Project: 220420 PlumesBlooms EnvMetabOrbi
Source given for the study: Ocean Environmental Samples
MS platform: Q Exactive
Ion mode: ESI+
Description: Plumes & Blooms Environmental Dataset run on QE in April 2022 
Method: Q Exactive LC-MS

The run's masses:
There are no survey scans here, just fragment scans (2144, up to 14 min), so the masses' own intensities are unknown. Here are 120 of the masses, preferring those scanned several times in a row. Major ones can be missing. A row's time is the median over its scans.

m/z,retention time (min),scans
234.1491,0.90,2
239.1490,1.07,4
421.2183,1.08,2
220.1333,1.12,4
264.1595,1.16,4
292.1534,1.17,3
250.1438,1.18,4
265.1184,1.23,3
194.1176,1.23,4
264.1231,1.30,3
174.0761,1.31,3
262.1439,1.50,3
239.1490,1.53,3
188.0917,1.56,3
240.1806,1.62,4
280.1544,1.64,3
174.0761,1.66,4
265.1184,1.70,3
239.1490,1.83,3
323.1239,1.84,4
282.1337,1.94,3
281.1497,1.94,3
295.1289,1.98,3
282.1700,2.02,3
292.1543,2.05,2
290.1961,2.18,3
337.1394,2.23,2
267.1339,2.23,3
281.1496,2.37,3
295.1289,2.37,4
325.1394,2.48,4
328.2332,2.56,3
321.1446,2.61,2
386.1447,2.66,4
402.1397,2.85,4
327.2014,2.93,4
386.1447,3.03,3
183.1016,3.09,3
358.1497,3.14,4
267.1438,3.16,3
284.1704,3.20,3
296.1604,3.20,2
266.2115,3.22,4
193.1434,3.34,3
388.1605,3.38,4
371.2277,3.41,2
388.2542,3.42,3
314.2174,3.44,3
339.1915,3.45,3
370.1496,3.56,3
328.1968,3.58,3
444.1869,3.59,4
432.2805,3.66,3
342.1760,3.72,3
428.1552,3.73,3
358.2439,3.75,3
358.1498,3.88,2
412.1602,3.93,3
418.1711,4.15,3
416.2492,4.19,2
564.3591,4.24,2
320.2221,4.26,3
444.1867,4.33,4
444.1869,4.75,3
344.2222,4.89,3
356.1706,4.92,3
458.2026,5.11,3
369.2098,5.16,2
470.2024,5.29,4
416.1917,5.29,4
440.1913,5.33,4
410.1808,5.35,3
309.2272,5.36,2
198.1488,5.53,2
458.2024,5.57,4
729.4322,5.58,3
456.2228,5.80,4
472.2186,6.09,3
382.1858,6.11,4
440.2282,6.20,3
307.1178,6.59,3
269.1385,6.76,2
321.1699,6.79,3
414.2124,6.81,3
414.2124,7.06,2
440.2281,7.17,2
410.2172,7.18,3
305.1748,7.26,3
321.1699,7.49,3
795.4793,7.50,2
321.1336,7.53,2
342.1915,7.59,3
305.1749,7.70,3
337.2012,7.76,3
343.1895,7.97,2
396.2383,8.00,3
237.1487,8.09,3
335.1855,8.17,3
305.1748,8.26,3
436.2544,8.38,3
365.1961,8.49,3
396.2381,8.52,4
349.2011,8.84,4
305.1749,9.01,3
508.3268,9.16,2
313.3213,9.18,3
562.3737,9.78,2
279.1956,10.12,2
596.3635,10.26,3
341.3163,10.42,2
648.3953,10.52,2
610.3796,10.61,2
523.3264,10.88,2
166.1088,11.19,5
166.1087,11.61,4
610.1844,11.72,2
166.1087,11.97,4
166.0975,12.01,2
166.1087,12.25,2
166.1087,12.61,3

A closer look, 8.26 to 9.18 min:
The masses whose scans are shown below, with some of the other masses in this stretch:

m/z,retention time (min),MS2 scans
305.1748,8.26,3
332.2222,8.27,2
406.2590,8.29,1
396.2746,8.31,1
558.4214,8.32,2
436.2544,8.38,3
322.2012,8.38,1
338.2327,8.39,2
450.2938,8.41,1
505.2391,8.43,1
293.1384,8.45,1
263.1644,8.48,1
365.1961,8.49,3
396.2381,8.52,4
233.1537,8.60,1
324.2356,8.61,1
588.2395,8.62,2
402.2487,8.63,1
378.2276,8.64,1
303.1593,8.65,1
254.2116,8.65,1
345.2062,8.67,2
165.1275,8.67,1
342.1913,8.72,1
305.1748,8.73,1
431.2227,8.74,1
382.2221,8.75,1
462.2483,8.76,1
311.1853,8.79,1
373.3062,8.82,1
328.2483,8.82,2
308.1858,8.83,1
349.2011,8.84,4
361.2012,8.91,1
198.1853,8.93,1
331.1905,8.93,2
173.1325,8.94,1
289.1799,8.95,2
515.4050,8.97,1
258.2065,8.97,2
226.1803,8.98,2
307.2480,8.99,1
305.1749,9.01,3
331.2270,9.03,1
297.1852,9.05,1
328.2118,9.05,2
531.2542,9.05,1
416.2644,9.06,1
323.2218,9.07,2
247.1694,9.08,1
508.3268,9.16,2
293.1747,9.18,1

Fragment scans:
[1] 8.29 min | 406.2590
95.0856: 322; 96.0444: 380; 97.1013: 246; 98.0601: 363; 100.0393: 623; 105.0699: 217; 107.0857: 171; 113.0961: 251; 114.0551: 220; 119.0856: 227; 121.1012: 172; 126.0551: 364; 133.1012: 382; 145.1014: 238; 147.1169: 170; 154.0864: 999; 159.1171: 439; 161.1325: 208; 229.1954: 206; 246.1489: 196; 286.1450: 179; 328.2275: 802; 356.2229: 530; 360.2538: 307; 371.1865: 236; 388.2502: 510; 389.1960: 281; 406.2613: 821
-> Composition C23H36NO5+; not identified further. Estimated probability 1.00.
Annotated peaks: m/z 95.0856 C7H11+ | m/z 96.0444 C5H6NO+ | m/z 97.1013 C7H13+ | m/z 98.0601 C5H8NO+ | m/z 100.0393 C4H6NO2+ | m/z 105.0699 C8H9+ | m/z 107.0857 C8H11+ | m/z 113.0961 C7H13O+ | m/z 114.0551 C5H8NO2+ | m/z 119.0856 C9H11+ | m/z 121.1012 C9H13+ | m/z 126.0551 C6H8NO2+ | m/z 133.1012 C10H13+ | m/z 145.1014 C11H13+ | m/z 147.1169 C11H15+ | m/z 154.0864 C8H12NO2+ | m/z 159.1171 C12H15+ | m/z 161.1325 C12H17+ | m/z 229.1954 C17H25+ loss of C6H11NO5 | m/z 246.1489 C15H20NO2+ loss of C8H16O3 | m/z 328.2275 C21H30NO2+ loss of C2H6O3 | m/z 356.2229 C22H30NO3+ | m/z 360.2538 C22H34NO3+ loss of CH2O2 | m/z 406.2613 C23H36NO5+ precursor

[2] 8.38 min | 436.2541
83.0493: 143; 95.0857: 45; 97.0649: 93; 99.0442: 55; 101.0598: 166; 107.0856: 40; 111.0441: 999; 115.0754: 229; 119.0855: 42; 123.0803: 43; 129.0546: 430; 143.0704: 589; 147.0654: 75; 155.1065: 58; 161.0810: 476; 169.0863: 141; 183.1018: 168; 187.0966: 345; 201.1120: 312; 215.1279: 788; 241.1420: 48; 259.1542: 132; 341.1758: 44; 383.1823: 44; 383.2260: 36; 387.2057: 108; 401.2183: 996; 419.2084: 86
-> C20H38NO9+; most likely C20H34O9 as [M+NH4]+. No structure assigned. Estimated probability 1.00.
Annotated peaks: m/z 83.0493 C5H7O+ | m/z 95.0857 C7H11+ | m/z 97.0649 C6H9O+ | m/z 99.0442 C5H7O2+ | m/z 101.0598 C5H9O2+ | m/z 107.0856 C8H11+ | m/z 111.0441 C6H7O2+ | m/z 115.0754 C6H11O2+ | m/z 119.0855 C9H11+ | m/z 123.0803 C8H11O+ | m/z 129.0546 C6H9O3+ | m/z 143.0704 C7H11O3+ | m/z 147.0654 C6H11O4+ | m/z 155.1065 C9H15O2+ | m/z 161.0810 C7H13O4+ | m/z 169.0863 C9H13O3+ | m/z 183.1018 C10H15O3+ | m/z 187.0966 C9H15O4+ | m/z 201.1120 C10H17O4+ | m/z 215.1279 C11H19O4+ | m/z 259.1542 C13H23O5+ loss of C7H15NO4 | m/z 401.2183 C20H33O8+ loss of H2O + NH3

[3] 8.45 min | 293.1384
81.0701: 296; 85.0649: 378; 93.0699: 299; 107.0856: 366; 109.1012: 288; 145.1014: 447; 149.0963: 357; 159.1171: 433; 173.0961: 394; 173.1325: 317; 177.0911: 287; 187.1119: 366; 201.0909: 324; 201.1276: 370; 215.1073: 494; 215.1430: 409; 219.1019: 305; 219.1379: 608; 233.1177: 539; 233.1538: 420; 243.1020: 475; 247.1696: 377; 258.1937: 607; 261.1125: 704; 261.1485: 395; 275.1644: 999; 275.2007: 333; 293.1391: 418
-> Best ion formula, uncertain: C16H21O5+. Estimated probability 0.80.
Candidates for C16H20O5 [M+H]+, with the chance of each: 38% Methoxyamericanolide A, COC12CC(C)C34OC3CC3(C)OC34CC1=C(C)C(=O)O2 | 62% something else
Annotated peaks: m/z 81.0701 C6H9+ | m/z 85.0649 C5H9O+ | m/z 93.0699 C7H9+ | m/z 107.0856 C8H11+ loss of C8H10O5 | m/z 109.1012 C8H13+ loss of C8H8O5 | m/z 145.1014 C11H13+ loss of C5H8O5 | m/z 149.0963 C10H13O+ loss of C6H8O4 | m/z 159.1171 C12H15+ loss of C4H6O5 | m/z 173.0961 C12H13O+ loss of C4H8O4 | m/z 173.1325 C13H17+ loss of C3H4O5 | m/z 177.0911 C11H13O2+ loss of C5H8O3 | m/z 187.1119 C13H15O+ loss of C3H6O4 | m/z 201.0909 C13H13O2+ loss of C3H8O3 | m/z 201.1276 C14H17O+ loss of C2H4O4 | m/z 215.1073 C14H15O2+ loss of C2H6O3 | m/z 215.1430 C15H19O+ loss of CH2O4 | m/z 219.1019 C13H15O3+ loss of C3H6O2 | m/z 219.1379 C14H19O2+ loss of C2H2O3 | m/z 233.1177 C14H17O3+ loss of C2H4O2 | m/z 243.1020 C15H15O3+ | m/z 261.1125 C15H17O4+ loss of CH4O | m/z 293.1391 C16H21O5+ precursor

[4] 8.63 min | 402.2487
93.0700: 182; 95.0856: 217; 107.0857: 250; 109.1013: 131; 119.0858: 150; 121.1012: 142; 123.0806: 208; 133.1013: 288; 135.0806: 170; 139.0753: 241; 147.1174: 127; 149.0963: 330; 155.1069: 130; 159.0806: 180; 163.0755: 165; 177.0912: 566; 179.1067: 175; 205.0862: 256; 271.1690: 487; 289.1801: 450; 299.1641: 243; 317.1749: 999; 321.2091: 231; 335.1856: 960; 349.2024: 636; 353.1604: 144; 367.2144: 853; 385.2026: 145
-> Best ion formula, uncertain: C20H36NO7+. Estimated probability 0.59.
Annotated peaks: m/z 93.0700 C7H9+ | m/z 95.0856 C7H11+ | m/z 107.0857 C8H11+ | m/z 109.1013 C8H13+ | m/z 119.0858 C9H11+ | m/z 121.1012 C9H13+ | m/z 123.0806 C8H11O+ | m/z 133.1013 C10H13+ | m/z 135.0806 C9H11O+ | m/z 139.0753 C8H11O2+ | m/z 147.1174 C11H15+ | m/z 149.0963 C10H13O+ | m/z 155.1069 C9H15O2+ | m/z 159.0806 C11H11O+ | m/z 163.0755 C10H11O2+ | m/z 177.0912 C11H13O2+ | m/z 179.1067 C11H15O2+ | m/z 205.0862 C12H13O3+ | m/z 271.1690 C18H23O2+ | m/z 289.1801 C18H25O3+ | m/z 299.1641 C19H23O3+ | m/z 317.1749 C19H25O4+ | m/z 335.1856 C19H27O5+

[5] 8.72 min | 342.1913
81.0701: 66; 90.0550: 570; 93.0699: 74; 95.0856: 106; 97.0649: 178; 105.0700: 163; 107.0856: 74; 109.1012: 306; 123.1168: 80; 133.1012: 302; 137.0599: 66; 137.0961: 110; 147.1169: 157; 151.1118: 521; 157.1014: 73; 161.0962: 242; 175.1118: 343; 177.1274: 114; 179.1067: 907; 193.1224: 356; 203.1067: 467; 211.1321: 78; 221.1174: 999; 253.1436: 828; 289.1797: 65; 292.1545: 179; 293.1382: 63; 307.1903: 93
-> Composition C17H28NO6+; not identified further. Estimated probability 0.97.
Annotated peaks: m/z 81.0701 C6H9+ | m/z 90.0550 C3H8NO2+ | m/z 93.0699 C7H9+ | m/z 95.0856 C7H11+ | m/z 97.0649 C6H9O+ | m/z 105.0700 C8H9+ | m/z 107.0856 C8H11+ | m/z 109.1012 C8H13+ | m/z 123.1168 C9H15+ | m/z 133.1012 C10H13+ | m/z 137.0599 C8H9O2+ | m/z 137.0961 C9H13O+ | m/z 147.1169 C11H15+ loss of C6H13NO6 | m/z 151.1118 C10H15O+ loss of C7H13NO5 | m/z 157.1014 C12H13+ | m/z 161.0962 C11H13O+ loss of C6H15NO5 | m/z 175.1118 C12H15O+ loss of C5H13NO5 | m/z 177.1274 C12H17O+ loss of C5H11NO5 | m/z 179.1067 C11H15O2+ loss of C6H13NO4 | m/z 193.1224 C12H17O2+ loss of C5H11NO4 | m/z 211.1321 C12H19O3+ loss of C5H9NO3 | m/z 221.1174 C13H17O3+ loss of C4H11NO3 | m/z 253.1436 C14H21O4+ loss of C3H7NO2 | m/z 292.1545 C16H22NO4+ | m/z 293.1382 C16H21O5+

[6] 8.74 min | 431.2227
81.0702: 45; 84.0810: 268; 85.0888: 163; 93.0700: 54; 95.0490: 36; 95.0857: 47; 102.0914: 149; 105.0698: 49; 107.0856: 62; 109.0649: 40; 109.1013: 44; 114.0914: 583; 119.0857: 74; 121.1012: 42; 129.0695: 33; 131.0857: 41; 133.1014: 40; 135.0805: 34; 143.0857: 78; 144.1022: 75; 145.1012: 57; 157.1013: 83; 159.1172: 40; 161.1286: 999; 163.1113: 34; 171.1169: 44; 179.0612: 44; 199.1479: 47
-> By mass alone: 161.1286 C7H17N2O2+, 157.1013 C12H13+, 145.1012 C11H13+, 144.1022 C7H14NO2+, 143.0857 C11H11+, 119.0857 C9H11+, 114.0914 C6H12NO+, 107.0856 C8H11+, 102.0914 C5H12NO+, 93.0700 C7H9+, 84.0810 C5H10N+. Commonly read as 84.0810 (lysine or pipecolate immonium), though other structures fit.

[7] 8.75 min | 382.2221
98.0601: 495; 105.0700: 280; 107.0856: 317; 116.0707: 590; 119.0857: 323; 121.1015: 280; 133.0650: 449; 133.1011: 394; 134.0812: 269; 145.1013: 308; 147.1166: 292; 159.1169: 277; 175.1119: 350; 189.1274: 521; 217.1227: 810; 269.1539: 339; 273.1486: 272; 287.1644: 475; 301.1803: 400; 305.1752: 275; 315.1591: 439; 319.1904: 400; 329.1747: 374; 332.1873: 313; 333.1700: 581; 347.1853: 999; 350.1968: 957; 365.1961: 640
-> Composition C20H32NO6+; not identified further. Estimated probability 0.99.
Annotated peaks: m/z 105.0700 C8H9+ | m/z 107.0856 C8H11+ | m/z 119.0857 C9H11+ | m/z 121.1015 C9H13+ | m/z 133.0650 C9H9O+ | m/z 133.1011 C10H13+ | m/z 145.1013 C11H13+ | m/z 147.1166 C11H15+ | m/z 159.1169 C12H15+ | m/z 175.1119 C12H15O+ | m/z 189.1274 C13H17O+ loss of C7H15NO5 | m/z 217.1227 C14H17O2+ loss of C6H15NO4 | m/z 269.1539 C18H21O2+ | m/z 273.1486 C17H21O3+ | m/z 287.1644 C18H23O3+ | m/z 301.1803 C19H25O3+ | m/z 305.1752 C18H25O4+ loss of C2H7NO2 | m/z 315.1591 C19H23O4+ | m/z 319.1904 C19H27O4+ loss of CH5NO2 | m/z 329.1747 C20H25O4+ loss of 2 H2O + NH3 | m/z 333.1700 C19H25O5+ | m/z 347.1853 C20H27O5+ loss of H2O + NH3 | m/z 350.1968 C19H28NO5+ loss of CH4O | m/z 365.1961 C20H29O6+ loss of NH3

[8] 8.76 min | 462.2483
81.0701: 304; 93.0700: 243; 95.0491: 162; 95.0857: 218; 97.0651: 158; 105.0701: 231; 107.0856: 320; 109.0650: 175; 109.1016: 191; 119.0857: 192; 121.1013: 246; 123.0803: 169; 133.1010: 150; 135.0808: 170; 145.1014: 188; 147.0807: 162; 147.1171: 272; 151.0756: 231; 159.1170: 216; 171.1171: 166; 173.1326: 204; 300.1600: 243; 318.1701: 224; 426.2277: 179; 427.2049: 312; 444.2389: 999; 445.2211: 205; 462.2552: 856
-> Precursor loses NH3 to 445.2211, H2O to 444.2389, 2 H2O to 426.2277. By mass alone: 173.1326 C13H17+, 171.1171 C13H15+, 159.1170 C12H15+, 151.0756 C9H11O2+, 147.1171 C11H15+, 145.1014 C11H13+, 135.0808 C9H11O+, 133.1010 C10H13+, 123.0803 C8H11O+, 121.1013 C9H13+, 119.0857 C9H11+, 109.1016 C8H13+, 109.0650 C7H9O+, 107.0856 C8H11+, 105.0701 C8H9+, 97.0651 C6H9O+, 95.0857 C7H11+, 95.0491 C6H7O+, 93.0700 C7H9+, 81.0701 C6H9+.

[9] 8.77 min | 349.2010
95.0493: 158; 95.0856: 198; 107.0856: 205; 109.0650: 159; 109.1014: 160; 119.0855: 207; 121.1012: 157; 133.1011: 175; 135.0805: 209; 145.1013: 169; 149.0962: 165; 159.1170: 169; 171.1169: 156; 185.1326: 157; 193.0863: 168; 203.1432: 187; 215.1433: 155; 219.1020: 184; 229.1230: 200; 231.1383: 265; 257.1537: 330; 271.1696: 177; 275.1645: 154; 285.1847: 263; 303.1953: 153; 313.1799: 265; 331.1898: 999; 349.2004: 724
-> C20H29O5+; most likely C20H28O5 as [M+H]+. No structure assigned. Estimated probability 0.71.
Annotated peaks: m/z 95.0493 C6H7O+ | m/z 95.0856 C7H11+ | m/z 107.0856 C8H11+ | m/z 109.0650 C7H9O+ | m/z 109.1014 C8H13+ | m/z 119.0855 C9H11+ | m/z 121.1012 C9H13+ | m/z 133.1011 C10H13+ | m/z 135.0805 C9H11O+ | m/z 145.1013 C11H13+ | m/z 149.0962 C10H13O+ | m/z 159.1170 C12H15+ loss of C8H14O5 | m/z 171.1169 C13H15+ loss of C7H14O5 | m/z 185.1326 C14H17+ loss of C6H12O5 | m/z 193.0863 C11H13O3+ loss of C9H16O2 | m/z 203.1432 C14H19O+ loss of C6H10O4 | m/z 215.1433 C15H19O+ loss of C5H10O4 | m/z 219.1020 C13H15O3+ loss of C7H14O2 | m/z 229.1230 C15H17O2+ loss of C5H12O3 | m/z 231.1383 C15H19O2+ loss of C5H10O3 | m/z 257.1537 C17H21O2+ loss of C3H8O3 | m/z 271.1696 C18H23O2+ loss of C2H6O3 | m/z 275.1645 C17H23O3+ loss of C3H6O2 | m/z 285.1847 C19H25O2+ loss of CH2O2 + H2O | m/z 303.1953 C19H27O3+ loss of CH2O2 | m/z 313.1799 C20H25O3+ loss of 2 H2O | m/z 331.1898 C20H27O4+ loss of H2O | m/z 349.2004 C20H29O5+ precursor

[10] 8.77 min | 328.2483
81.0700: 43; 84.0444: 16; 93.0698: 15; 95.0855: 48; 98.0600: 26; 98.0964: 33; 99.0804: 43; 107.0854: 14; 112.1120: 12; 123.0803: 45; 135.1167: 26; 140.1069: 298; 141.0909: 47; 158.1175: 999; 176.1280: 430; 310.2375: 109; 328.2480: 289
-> [M+H]+ of C18H33NO4; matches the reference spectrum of CC(C)CC1NC(=O)CCCCCCCC(C)OC(=O)CC1O.
Annotated peaks: m/z 107.0854 C8H11+ | m/z 112.1120 C7H14N+ | m/z 123.0803 C8H11O+ | m/z 135.1167 C10H15+ loss of C8H19NO4 | m/z 140.1069 C8H14NO+ loss of C10H20O3 | m/z 158.1175 C8H16NO2+ loss of C10H18O2 | m/z 176.1280 C8H18NO3+ loss of C10H16O | m/z 310.2375 C18H32NO3+ loss of H2O | m/z 328.2480 C18H34NO4+ precursor

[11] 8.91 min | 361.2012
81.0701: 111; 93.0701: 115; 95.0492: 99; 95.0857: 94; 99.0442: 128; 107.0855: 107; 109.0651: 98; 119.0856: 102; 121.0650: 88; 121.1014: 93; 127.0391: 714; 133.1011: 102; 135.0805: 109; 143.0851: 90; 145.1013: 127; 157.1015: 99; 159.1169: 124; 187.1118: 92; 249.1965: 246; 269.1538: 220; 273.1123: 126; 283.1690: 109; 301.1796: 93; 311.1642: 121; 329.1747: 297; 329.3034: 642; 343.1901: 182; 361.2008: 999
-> Composition C21H29O5+; not identified further. Estimated probability 1.00.
Annotated peaks: m/z 81.0701 C6H9+ | m/z 93.0701 C7H9+ | m/z 95.0492 C6H7O+ | m/z 95.0857 C7H11+ | m/z 99.0442 C5H7O2+ | m/z 107.0855 C8H11+ | m/z 109.0651 C7H9O+ | m/z 119.0856 C9H11+ | m/z 121.0650 C8H9O+ | m/z 121.1014 C9H13+ | m/z 127.0391 C6H7O3+ | m/z 133.1011 C10H13+ | m/z 135.0805 C9H11O+ | m/z 143.0851 C11H11+ | m/z 145.1013 C11H13+ | m/z 157.1015 C12H13+ | m/z 159.1169 C12H15+ | m/z 187.1118 C13H15O+ loss of C8H14O4 | m/z 269.1538 C18H21O2+ loss of C3H8O3 | m/z 273.1123 C16H17O4+ loss of C5H12O | m/z 283.1690 C19H23O2+ loss of C2H6O3 | m/z 301.1796 C19H25O3+ loss of C2H4O2 | m/z 311.1642 C20H23O3+ | m/z 329.1747 C20H25O4+ loss of CH4O | m/z 343.1901 C21H27O4+ loss of H2O | m/z 361.2008 C21H29O5+ precursor

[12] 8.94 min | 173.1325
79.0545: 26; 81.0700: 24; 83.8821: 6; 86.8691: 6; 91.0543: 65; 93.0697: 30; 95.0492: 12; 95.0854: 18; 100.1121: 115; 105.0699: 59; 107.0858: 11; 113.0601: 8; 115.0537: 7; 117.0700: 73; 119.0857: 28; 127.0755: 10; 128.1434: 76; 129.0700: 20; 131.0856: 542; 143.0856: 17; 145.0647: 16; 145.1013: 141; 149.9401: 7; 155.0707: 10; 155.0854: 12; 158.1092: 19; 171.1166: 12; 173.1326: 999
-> Composition C13H17+; not identified further. Estimated probability 0.99.
Candidates for C13H18O [M+H-H2O]+, with the chance of each: 5% 10-tetracyclo[6.4.0.04,12.05,9]dodec-10-enylmethanol, OCC1=CC2C3CCC2C2CCC3C12 | 5% 2,3,4,5,6,7,8,9-octahydro-1H-fluoren-9-ol, OC1C2=C(CCCC2)C2=C1CCCC2 | 90% something else
Annotated peaks: m/z 79.0545 C6H7+ loss of C7H10 | m/z 81.0700 C6H9+ loss of C7H8 | m/z 91.0543 C7H7+ loss of C6H10 | m/z 93.0697 C7H9+ loss of C6H8 | m/z 105.0699 C8H9+ loss of C5H8 | m/z 117.0700 C9H9+ loss of C4H8 | m/z 119.0857 C9H11+ loss of C4H6 | m/z 131.0856 C10H11+ loss of C3H6 | m/z 145.1013 C11H13+ loss of C2H4 | m/z 173.1326 C13H17+ precursor

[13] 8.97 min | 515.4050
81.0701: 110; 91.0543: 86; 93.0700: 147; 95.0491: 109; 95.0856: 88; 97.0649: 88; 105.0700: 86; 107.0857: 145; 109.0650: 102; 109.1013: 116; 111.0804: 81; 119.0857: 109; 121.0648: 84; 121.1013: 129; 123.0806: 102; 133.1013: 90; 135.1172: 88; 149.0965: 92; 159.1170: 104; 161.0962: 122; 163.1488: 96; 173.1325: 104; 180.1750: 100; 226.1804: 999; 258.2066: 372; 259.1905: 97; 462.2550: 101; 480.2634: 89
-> Best ion formula, uncertain: C28H55N2O6+. Another ion of the same compound would help confirm this. Estimated probability 0.67.
Annotated peaks: m/z 81.0701 C6H9+ | m/z 91.0543 C7H7+ | m/z 93.0700 C7H9+ | m/z 95.0491 C6H7O+ | m/z 95.0856 C7H11+ | m/z 97.0649 C6H9O+ | m/z 105.0700 C8H9+ | m/z 107.0857 C8H11+ | m/z 109.0650 C7H9O+ | m/z 109.1013 C8H13+ | m/z 111.0804 C7H11O+ | m/z 119.0857 C9H11+ | m/z 121.0648 C8H9O+ | m/z 121.1013 C9H13+ | m/z 123.0806 C8H11O+ | m/z 133.1013 C10H13+ | m/z 135.1172 C10H15+ | m/z 149.0965 C10H13O+ | m/z 159.1170 C12H15+ | m/z 161.0962 C11H13O+ | m/z 163.1488 C12H19+ | m/z 173.1325 C13H17+ | m/z 180.1750 C12H22N+ | m/z 226.1804 C13H24NO2+ | m/z 258.2066 C14H28NO3+ | m/z 259.1905 C14H27O4+

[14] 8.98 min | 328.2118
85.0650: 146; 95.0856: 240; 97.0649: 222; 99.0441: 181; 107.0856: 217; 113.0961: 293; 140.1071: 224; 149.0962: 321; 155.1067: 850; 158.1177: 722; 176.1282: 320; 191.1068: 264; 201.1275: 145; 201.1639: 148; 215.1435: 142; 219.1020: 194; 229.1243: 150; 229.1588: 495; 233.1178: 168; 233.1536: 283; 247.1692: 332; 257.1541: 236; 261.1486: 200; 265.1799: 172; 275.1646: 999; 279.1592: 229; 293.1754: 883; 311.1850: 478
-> Composition C17H30NO5+; not identified further. Estimated probability 1.00.
Annotated peaks: m/z 85.0650 C5H9O+ | m/z 95.0856 C7H11+ | m/z 97.0649 C6H9O+ | m/z 99.0441 C5H7O2+ | m/z 107.0856 C8H11+ | m/z 113.0961 C7H13O+ | m/z 149.0962 C10H13O+ loss of C7H17NO4 | m/z 155.1067 C9H15O2+ loss of C8H15NO3 | m/z 158.1177 C8H16NO2+ loss of C9H14O3 | m/z 176.1282 C8H18NO3+ loss of C9H12O2 | m/z 201.1275 C14H17O+ | m/z 201.1639 C15H21+ | m/z 215.1435 C15H19O+ | m/z 229.1588 C16H21O+ | m/z 233.1178 C14H17O3+ | m/z 233.1536 C15H21O2+ | m/z 247.1692 C16H23O2+ | m/z 257.1541 C17H21O2+ | m/z 261.1486 C16H21O3+ | m/z 265.1799 C16H25O3+ loss of CH5NO2 | m/z 275.1646 C17H23O3+ loss of 2 H2O + NH3 | m/z 279.1592 C16H23O4+ | m/z 293.1754 C17H25O4+ loss of H2O + NH3 | m/z 311.1850 C17H27O5+ loss of NH3

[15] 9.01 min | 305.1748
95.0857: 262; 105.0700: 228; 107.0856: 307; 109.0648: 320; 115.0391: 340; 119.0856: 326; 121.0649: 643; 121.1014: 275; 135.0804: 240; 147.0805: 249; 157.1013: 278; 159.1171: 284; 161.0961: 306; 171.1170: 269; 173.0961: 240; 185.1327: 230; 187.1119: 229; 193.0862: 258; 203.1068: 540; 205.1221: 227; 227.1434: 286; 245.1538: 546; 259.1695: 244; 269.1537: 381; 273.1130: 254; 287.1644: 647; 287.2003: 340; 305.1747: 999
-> Composition C18H25O4+; not identified further. Estimated probability 1.00.
Annotated peaks: m/z 95.0857 C7H11+ | m/z 105.0700 C8H9+ | m/z 107.0856 C8H11+ loss of C10H14O4 | m/z 109.0648 C7H9O+ loss of C11H16O3 | m/z 115.0391 C5H7O3+ loss of C13H18O | m/z 119.0856 C9H11+ loss of C9H14O4 | m/z 121.0649 C8H9O+ loss of C10H16O3 | m/z 121.1014 C9H13+ loss of C9H12O4 | m/z 135.0804 C9H11O+ loss of C9H14O3 | m/z 147.0805 C10H11O+ loss of C8H14O3 | m/z 157.1013 C12H13+ loss of C6H12O4 | m/z 159.1171 C12H15+ loss of C6H10O4 | m/z 161.0961 C11H13O+ loss of C7H12O3 | m/z 171.1170 C13H15+ loss of C5H10O4 | m/z 173.0961 C12H13O+ loss of C6H12O3 | m/z 185.1327 C14H17+ loss of C4H8O4 | m/z 187.1119 C13H15O+ loss of C5H10O3 | m/z 193.0862 C11H13O3+ loss of C7H12O | m/z 203.1068 C13H15O2+ loss of C5H10O2 | m/z 205.1221 C13H17O2+ loss of C5H8O2 | m/z 227.1434 C16H19O+ loss of C2H6O3 | m/z 245.1538 C16H21O2+ loss of C2H4O2 | m/z 259.1695 C17H23O2+ loss of CH2O2 | m/z 269.1537 C18H21O2+ loss of 2 H2O | m/z 287.1644 C18H23O3+ loss of H2O | m/z 305.1747 C18H25O4+ precursor

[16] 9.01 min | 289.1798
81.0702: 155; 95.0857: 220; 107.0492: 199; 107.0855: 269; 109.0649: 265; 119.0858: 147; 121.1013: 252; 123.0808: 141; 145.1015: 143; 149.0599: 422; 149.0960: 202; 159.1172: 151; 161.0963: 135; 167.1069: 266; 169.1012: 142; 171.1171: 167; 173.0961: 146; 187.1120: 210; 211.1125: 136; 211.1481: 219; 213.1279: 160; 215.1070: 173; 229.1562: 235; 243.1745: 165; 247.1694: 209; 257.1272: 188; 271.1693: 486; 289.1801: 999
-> Composition C18H25O3+; not identified further. Estimated probability 0.98.
Annotated peaks: m/z 81.0702 C6H9+ | m/z 95.0857 C7H11+ loss of C11H14O3 | m/z 107.0492 C7H7O+ loss of C11H18O2 | m/z 107.0855 C8H11+ loss of C10H14O3 | m/z 109.0649 C7H9O+ loss of C11H16O2 | m/z 119.0858 C9H11+ loss of C9H14O3 | m/z 121.1013 C9H13+ loss of C9H12O3 | m/z 123.0808 C8H11O+ loss of C10H14O2 | m/z 145.1015 C11H13+ loss of C7H12O3 | m/z 149.0599 C9H9O2+ loss of C9H16O | m/z 149.0960 C10H13O+ loss of C8H12O2 | m/z 159.1172 C12H15+ loss of C6H10O3 | m/z 161.0963 C11H13O+ loss of C7H12O2 | m/z 167.1069 C10H15O2+ loss of C8H10O | m/z 169.1012 C13H13+ loss of C5H12O3 | m/z 171.1171 C13H15+ loss of C5H10O3 | m/z 173.0961 C12H13O+ loss of C6H12O2 | m/z 187.1120 C13H15O+ loss of C5H10O2 | m/z 211.1125 C15H15O+ | m/z 211.1481 C16H19+ loss of C2H6O3 | m/z 213.1279 C15H17O+ loss of C3H8O2 | m/z 215.1070 C14H15O2+ loss of C4H10O | m/z 243.1745 C17H23O+ loss of CH2O2 | m/z 247.1694 C16H23O2+ loss of C2H2O | m/z 271.1693 C18H23O2+ loss of H2O | m/z 289.1801 C18H25O3+ precursor

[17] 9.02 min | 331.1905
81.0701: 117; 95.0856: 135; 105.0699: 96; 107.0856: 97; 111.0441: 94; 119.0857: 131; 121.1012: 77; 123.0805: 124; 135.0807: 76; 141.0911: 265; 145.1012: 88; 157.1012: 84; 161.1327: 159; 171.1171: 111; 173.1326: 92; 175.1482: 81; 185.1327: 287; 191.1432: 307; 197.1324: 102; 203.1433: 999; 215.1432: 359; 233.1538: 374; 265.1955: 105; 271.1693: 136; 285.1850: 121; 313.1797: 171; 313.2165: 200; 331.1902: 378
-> Composition C20H27O4+; not identified further. Estimated probability 1.00.
Annotated peaks: m/z 81.0701 C6H9+ | m/z 95.0856 C7H11+ | m/z 105.0699 C8H9+ | m/z 107.0856 C8H11+ | m/z 111.0441 C6H7O2+ | m/z 119.0857 C9H11+ | m/z 121.1012 C9H13+ | m/z 123.0805 C8H11O+ | m/z 135.0807 C9H11O+ loss of C11H16O3 | m/z 141.0911 C8H13O2+ loss of C12H14O2 | m/z 145.1012 C11H13+ loss of C9H14O4 | m/z 157.1012 C12H13+ loss of C8H14O4 | m/z 161.1327 C12H17+ loss of C8H10O4 | m/z 171.1171 C13H15+ loss of C7H12O4 | m/z 173.1326 C13H17+ loss of C7H10O4 | m/z 175.1482 C13H19+ loss of C7H8O4 | m/z 185.1327 C14H17+ loss of C6H10O4 | m/z 191.1432 C13H19O+ loss of C7H8O3 | m/z 197.1324 C15H17+ loss of C5H10O4 | m/z 203.1433 C14H19O+ loss of C6H8O3 | m/z 215.1432 C15H19O+ loss of C5H8O3 | m/z 233.1538 C15H21O2+ loss of C5H6O2 | m/z 271.1693 C18H23O2+ loss of C2H4O2 | m/z 285.1850 C19H25O2+ loss of CH2O2 | m/z 313.1797 C20H25O3+ loss of H2O | m/z 331.1902 C20H27O4+ precursor

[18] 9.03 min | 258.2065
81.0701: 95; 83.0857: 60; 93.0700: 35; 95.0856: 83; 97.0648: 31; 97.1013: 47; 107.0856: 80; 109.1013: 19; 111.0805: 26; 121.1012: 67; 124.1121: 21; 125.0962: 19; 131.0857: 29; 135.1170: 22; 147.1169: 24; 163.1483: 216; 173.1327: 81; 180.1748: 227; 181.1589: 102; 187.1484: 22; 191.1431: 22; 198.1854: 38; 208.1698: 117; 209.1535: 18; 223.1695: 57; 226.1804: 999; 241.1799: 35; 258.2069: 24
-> Composition C14H28NO3+; not identified further. Estimated probability 1.00. Likely class: Fatty Acyls.
Annotated peaks: m/z 81.0701 C6H9+ loss of C8H19NO3 | m/z 83.0857 C6H11+ loss of C8H17NO3 | m/z 95.0856 C7H11+ loss of C7H17NO3 | m/z 97.1013 C7H13+ loss of C7H15NO3 | m/z 107.0856 C8H11+ | m/z 121.1012 C9H13+ | m/z 163.1483 C12H19+ | m/z 173.1327 C13H17+ | m/z 180.1748 C12H22N+ loss of C2H6O3 | m/z 181.1589 C12H21O+ loss of C2H7NO2 | m/z 208.1698 C13H22NO+ | m/z 223.1695 C14H23O2+ loss of H2O + NH3 | m/z 226.1804 C13H24NO2+ loss of CH4O | m/z 258.2069 C14H28NO3+ precursor

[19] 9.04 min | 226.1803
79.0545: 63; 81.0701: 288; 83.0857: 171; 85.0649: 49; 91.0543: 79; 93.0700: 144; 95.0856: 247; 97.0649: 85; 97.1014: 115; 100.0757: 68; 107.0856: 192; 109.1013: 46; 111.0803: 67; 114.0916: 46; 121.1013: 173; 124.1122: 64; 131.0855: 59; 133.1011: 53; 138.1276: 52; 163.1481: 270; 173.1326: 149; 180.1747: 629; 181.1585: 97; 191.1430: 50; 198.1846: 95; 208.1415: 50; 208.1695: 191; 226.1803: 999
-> Level 3: related to the [M+H-H2O]+ ion of Brassylic acid, O=C(O)CCCCCCCCCCCC(=O)O, with +HN -O (-0.9840 Da). Ion formula C13H24NO2+. The scaffold is a hypothesis.
Annotated peaks: m/z 79.0545 C6H7+ loss of C7H17NO2 | m/z 81.0701 C6H9+ loss of C7H15NO2 | m/z 83.0857 C6H11+ loss of C7H13NO2 | m/z 85.0649 C5H9O+ loss of C8H15NO | m/z 91.0543 C7H7+ | m/z 93.0700 C7H9+ loss of C6H15NO2 | m/z 95.0856 C7H11+ loss of C6H13NO2 | m/z 97.0649 C6H9O+ loss of C7H15NO | m/z 97.1014 C7H13+ loss of C6H11NO2 | m/z 100.0757 C5H10NO+ loss of C8H14O | m/z 107.0856 C8H11+ loss of C5H13NO2 | m/z 109.1013 C8H13+ loss of C5H11NO2 | m/z 111.0803 C7H11O+ loss of C6H13NO | m/z 114.0916 C6H12NO+ loss of C7H12O | m/z 121.1013 C9H13+ loss of C4H11NO2 | m/z 124.1122 C8H14N+ loss of C5H10O2 | m/z 131.0855 C10H11+ | m/z 138.1276 C9H16N+ loss of C4H8O2 | m/z 163.1481 C12H19+ loss of CH5NO2 | m/z 173.1326 C13H17+ loss of 2 H2O + NH3 | m/z 180.1747 C12H22N+ loss of CH2O2 | m/z 181.1585 C12H21O+ loss of CH3NO | m/z 191.1430 C13H19O+ loss of H2O + NH3 | m/z 208.1695 C13H22NO+ loss of H2O | m/z 226.1803 C13H24NO2+ precursor

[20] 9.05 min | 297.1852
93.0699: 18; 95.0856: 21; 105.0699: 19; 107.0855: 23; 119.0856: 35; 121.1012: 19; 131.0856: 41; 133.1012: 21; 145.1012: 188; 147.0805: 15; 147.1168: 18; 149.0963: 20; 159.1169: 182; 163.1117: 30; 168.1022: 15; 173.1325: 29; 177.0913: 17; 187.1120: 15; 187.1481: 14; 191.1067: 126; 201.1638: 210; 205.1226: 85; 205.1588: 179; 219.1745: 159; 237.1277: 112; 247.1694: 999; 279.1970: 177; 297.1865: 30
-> Composition C20H25O2+; not identified further. Estimated probability 1.00.
Annotated peaks: m/z 131.0856 C10H11+ loss of C10H14O2 | m/z 145.1012 C11H13+ loss of C9H12O2 | m/z 159.1169 C12H15+ loss of C8H10O2 | m/z 191.1067 C12H15O2+ loss of C8H10 | m/z 201.1638 C15H21+ loss of C5H4O2 | m/z 205.1226 C13H17O2+ loss of C7H8 | m/z 205.1588 C14H21O+ loss of C6H4O | m/z 237.1277 C17H17O+ loss of C3H8O | m/z 247.1694 C16H23O2+ loss of C4H2 | m/z 297.1865 C20H25O2+ precursor

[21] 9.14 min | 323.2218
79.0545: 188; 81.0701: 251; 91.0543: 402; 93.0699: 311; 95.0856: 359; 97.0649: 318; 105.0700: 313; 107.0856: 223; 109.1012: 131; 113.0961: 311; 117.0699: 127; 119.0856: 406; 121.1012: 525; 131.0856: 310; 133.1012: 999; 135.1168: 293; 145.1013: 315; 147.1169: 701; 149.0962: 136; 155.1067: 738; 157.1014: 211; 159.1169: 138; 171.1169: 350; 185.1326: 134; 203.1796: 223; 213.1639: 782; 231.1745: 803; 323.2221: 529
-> Composition C19H31O4+; not identified further. Estimated probability 1.00.
Annotated peaks: m/z 79.0545 C6H7+ | m/z 81.0701 C6H9+ | m/z 91.0543 C7H7+ | m/z 93.0699 C7H9+ | m/z 95.0856 C7H11+ | m/z 97.0649 C6H9O+ | m/z 105.0700 C8H9+ | m/z 107.0856 C8H11+ | m/z 109.1012 C8H13+ | m/z 113.0961 C7H13O+ | m/z 117.0699 C9H9+ | m/z 119.0856 C9H11+ | m/z 121.1012 C9H13+ | m/z 131.0856 C10H11+ loss of C9H20O4 | m/z 133.1012 C10H13+ loss of C9H18O4 | m/z 135.1168 C10H15+ loss of C9H16O4 | m/z 145.1013 C11H13+ loss of C8H18O4 | m/z 147.1169 C11H15+ loss of C8H16O4 | m/z 149.0962 C10H13O+ loss of C9H18O3 | m/z 155.1067 C9H15O2+ loss of C10H16O2 | m/z 157.1014 C12H13+ | m/z 159.1169 C12H15+ loss of C7H16O4 | m/z 171.1169 C13H15+ | m/z 203.1796 C15H23+ loss of C4H8O4 | m/z 213.1639 C16H21+ | m/z 231.1745 C16H23O+ loss of C3H8O3 | m/z 323.2221 C19H31O4+ precursor

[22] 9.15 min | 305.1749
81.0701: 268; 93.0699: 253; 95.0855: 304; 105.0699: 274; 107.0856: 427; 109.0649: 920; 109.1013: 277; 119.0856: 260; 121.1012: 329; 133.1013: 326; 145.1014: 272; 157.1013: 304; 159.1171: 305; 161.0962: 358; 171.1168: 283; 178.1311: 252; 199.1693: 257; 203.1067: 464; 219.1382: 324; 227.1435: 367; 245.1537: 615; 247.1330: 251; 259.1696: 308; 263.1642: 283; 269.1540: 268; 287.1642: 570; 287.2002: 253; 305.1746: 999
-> Composition C18H25O4+; not identified further. Estimated probability 1.00.
Annotated peaks: m/z 81.0701 C6H9+ | m/z 93.0699 C7H9+ | m/z 95.0855 C7H11+ | m/z 105.0699 C8H9+ | m/z 107.0856 C8H11+ loss of C10H14O4 | m/z 109.0649 C7H9O+ loss of C11H16O3 | m/z 109.1013 C8H13+ loss of C10H12O4 | m/z 119.0856 C9H11+ loss of C9H14O4 | m/z 121.1012 C9H13+ loss of C9H12O4 | m/z 133.1013 C10H13+ loss of C8H12O4 | m/z 145.1014 C11H13+ loss of C7H12O4 | m/z 157.1013 C12H13+ loss of C6H12O4 | m/z 159.1171 C12H15+ loss of C6H10O4 | m/z 161.0962 C11H13O+ loss of C7H12O3 | m/z 171.1168 C13H15+ loss of C5H10O4 | m/z 203.1067 C13H15O2+ loss of C5H10O2 | m/z 219.1382 C14H19O2+ loss of C4H6O2 | m/z 227.1435 C16H19O+ loss of C2H6O3 | m/z 245.1537 C16H21O2+ loss of C2H4O2 | m/z 247.1330 C15H19O3+ loss of C3H6O | m/z 259.1696 C17H23O2+ loss of CH2O2 | m/z 263.1642 C16H23O3+ loss of C2H2O | m/z 269.1540 C18H21O2+ loss of 2 H2O | m/z 287.1642 C18H23O3+ loss of H2O | m/z 305.1746 C18H25O4+ precursor

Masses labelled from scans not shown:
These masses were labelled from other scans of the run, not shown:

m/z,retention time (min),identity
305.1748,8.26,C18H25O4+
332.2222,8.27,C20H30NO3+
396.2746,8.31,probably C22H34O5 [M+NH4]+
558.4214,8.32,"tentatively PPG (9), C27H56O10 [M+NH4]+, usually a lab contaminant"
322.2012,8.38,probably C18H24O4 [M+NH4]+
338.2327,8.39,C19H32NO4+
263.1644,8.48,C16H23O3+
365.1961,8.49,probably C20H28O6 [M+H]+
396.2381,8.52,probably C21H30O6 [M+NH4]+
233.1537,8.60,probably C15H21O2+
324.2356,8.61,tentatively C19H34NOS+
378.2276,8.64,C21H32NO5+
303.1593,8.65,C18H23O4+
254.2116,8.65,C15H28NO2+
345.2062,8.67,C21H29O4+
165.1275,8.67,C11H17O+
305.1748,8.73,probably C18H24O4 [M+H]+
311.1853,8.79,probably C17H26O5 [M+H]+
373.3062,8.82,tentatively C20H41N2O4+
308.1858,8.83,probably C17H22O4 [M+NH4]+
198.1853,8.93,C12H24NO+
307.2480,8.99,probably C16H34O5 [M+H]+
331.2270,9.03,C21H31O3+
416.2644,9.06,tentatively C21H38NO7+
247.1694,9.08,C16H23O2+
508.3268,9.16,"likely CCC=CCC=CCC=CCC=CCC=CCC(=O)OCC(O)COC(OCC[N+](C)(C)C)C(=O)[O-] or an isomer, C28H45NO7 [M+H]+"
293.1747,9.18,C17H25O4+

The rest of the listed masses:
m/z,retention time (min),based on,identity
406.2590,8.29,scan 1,C23H36NO5+
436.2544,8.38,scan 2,probably C20H34O9 [M+NH4]+
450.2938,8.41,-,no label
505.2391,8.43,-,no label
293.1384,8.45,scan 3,tentatively C16H21O5+
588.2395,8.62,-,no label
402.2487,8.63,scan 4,tentatively C20H36NO7+
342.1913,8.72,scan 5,C17H28NO6+
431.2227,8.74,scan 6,no label
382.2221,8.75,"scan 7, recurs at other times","C20H32NO6+ (perhaps background, or a peak's tail)"
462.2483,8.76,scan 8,no label
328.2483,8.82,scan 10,"putatively CC(C)CC1NC(=O)CCCCCCCC(C)OC(=O)CC1O, C18H33NO4 [M+H]+"
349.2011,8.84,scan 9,probably C20H28O5 [M+H]+
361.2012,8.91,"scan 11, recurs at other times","C21H29O5+ (perhaps background, or a peak's tail)"
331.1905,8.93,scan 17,C20H27O4+
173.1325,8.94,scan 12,C13H17+
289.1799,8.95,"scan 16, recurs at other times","C18H25O3+ (perhaps background, or a peak's tail)"
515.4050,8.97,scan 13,tentatively C28H55N2O6+
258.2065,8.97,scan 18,C14H28NO3+
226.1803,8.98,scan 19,C13H24NO2+
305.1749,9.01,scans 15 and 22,C18H25O4+
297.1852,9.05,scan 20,C20H25O2+
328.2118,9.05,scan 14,C17H30NO5+
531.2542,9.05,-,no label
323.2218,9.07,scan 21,C19H31O4+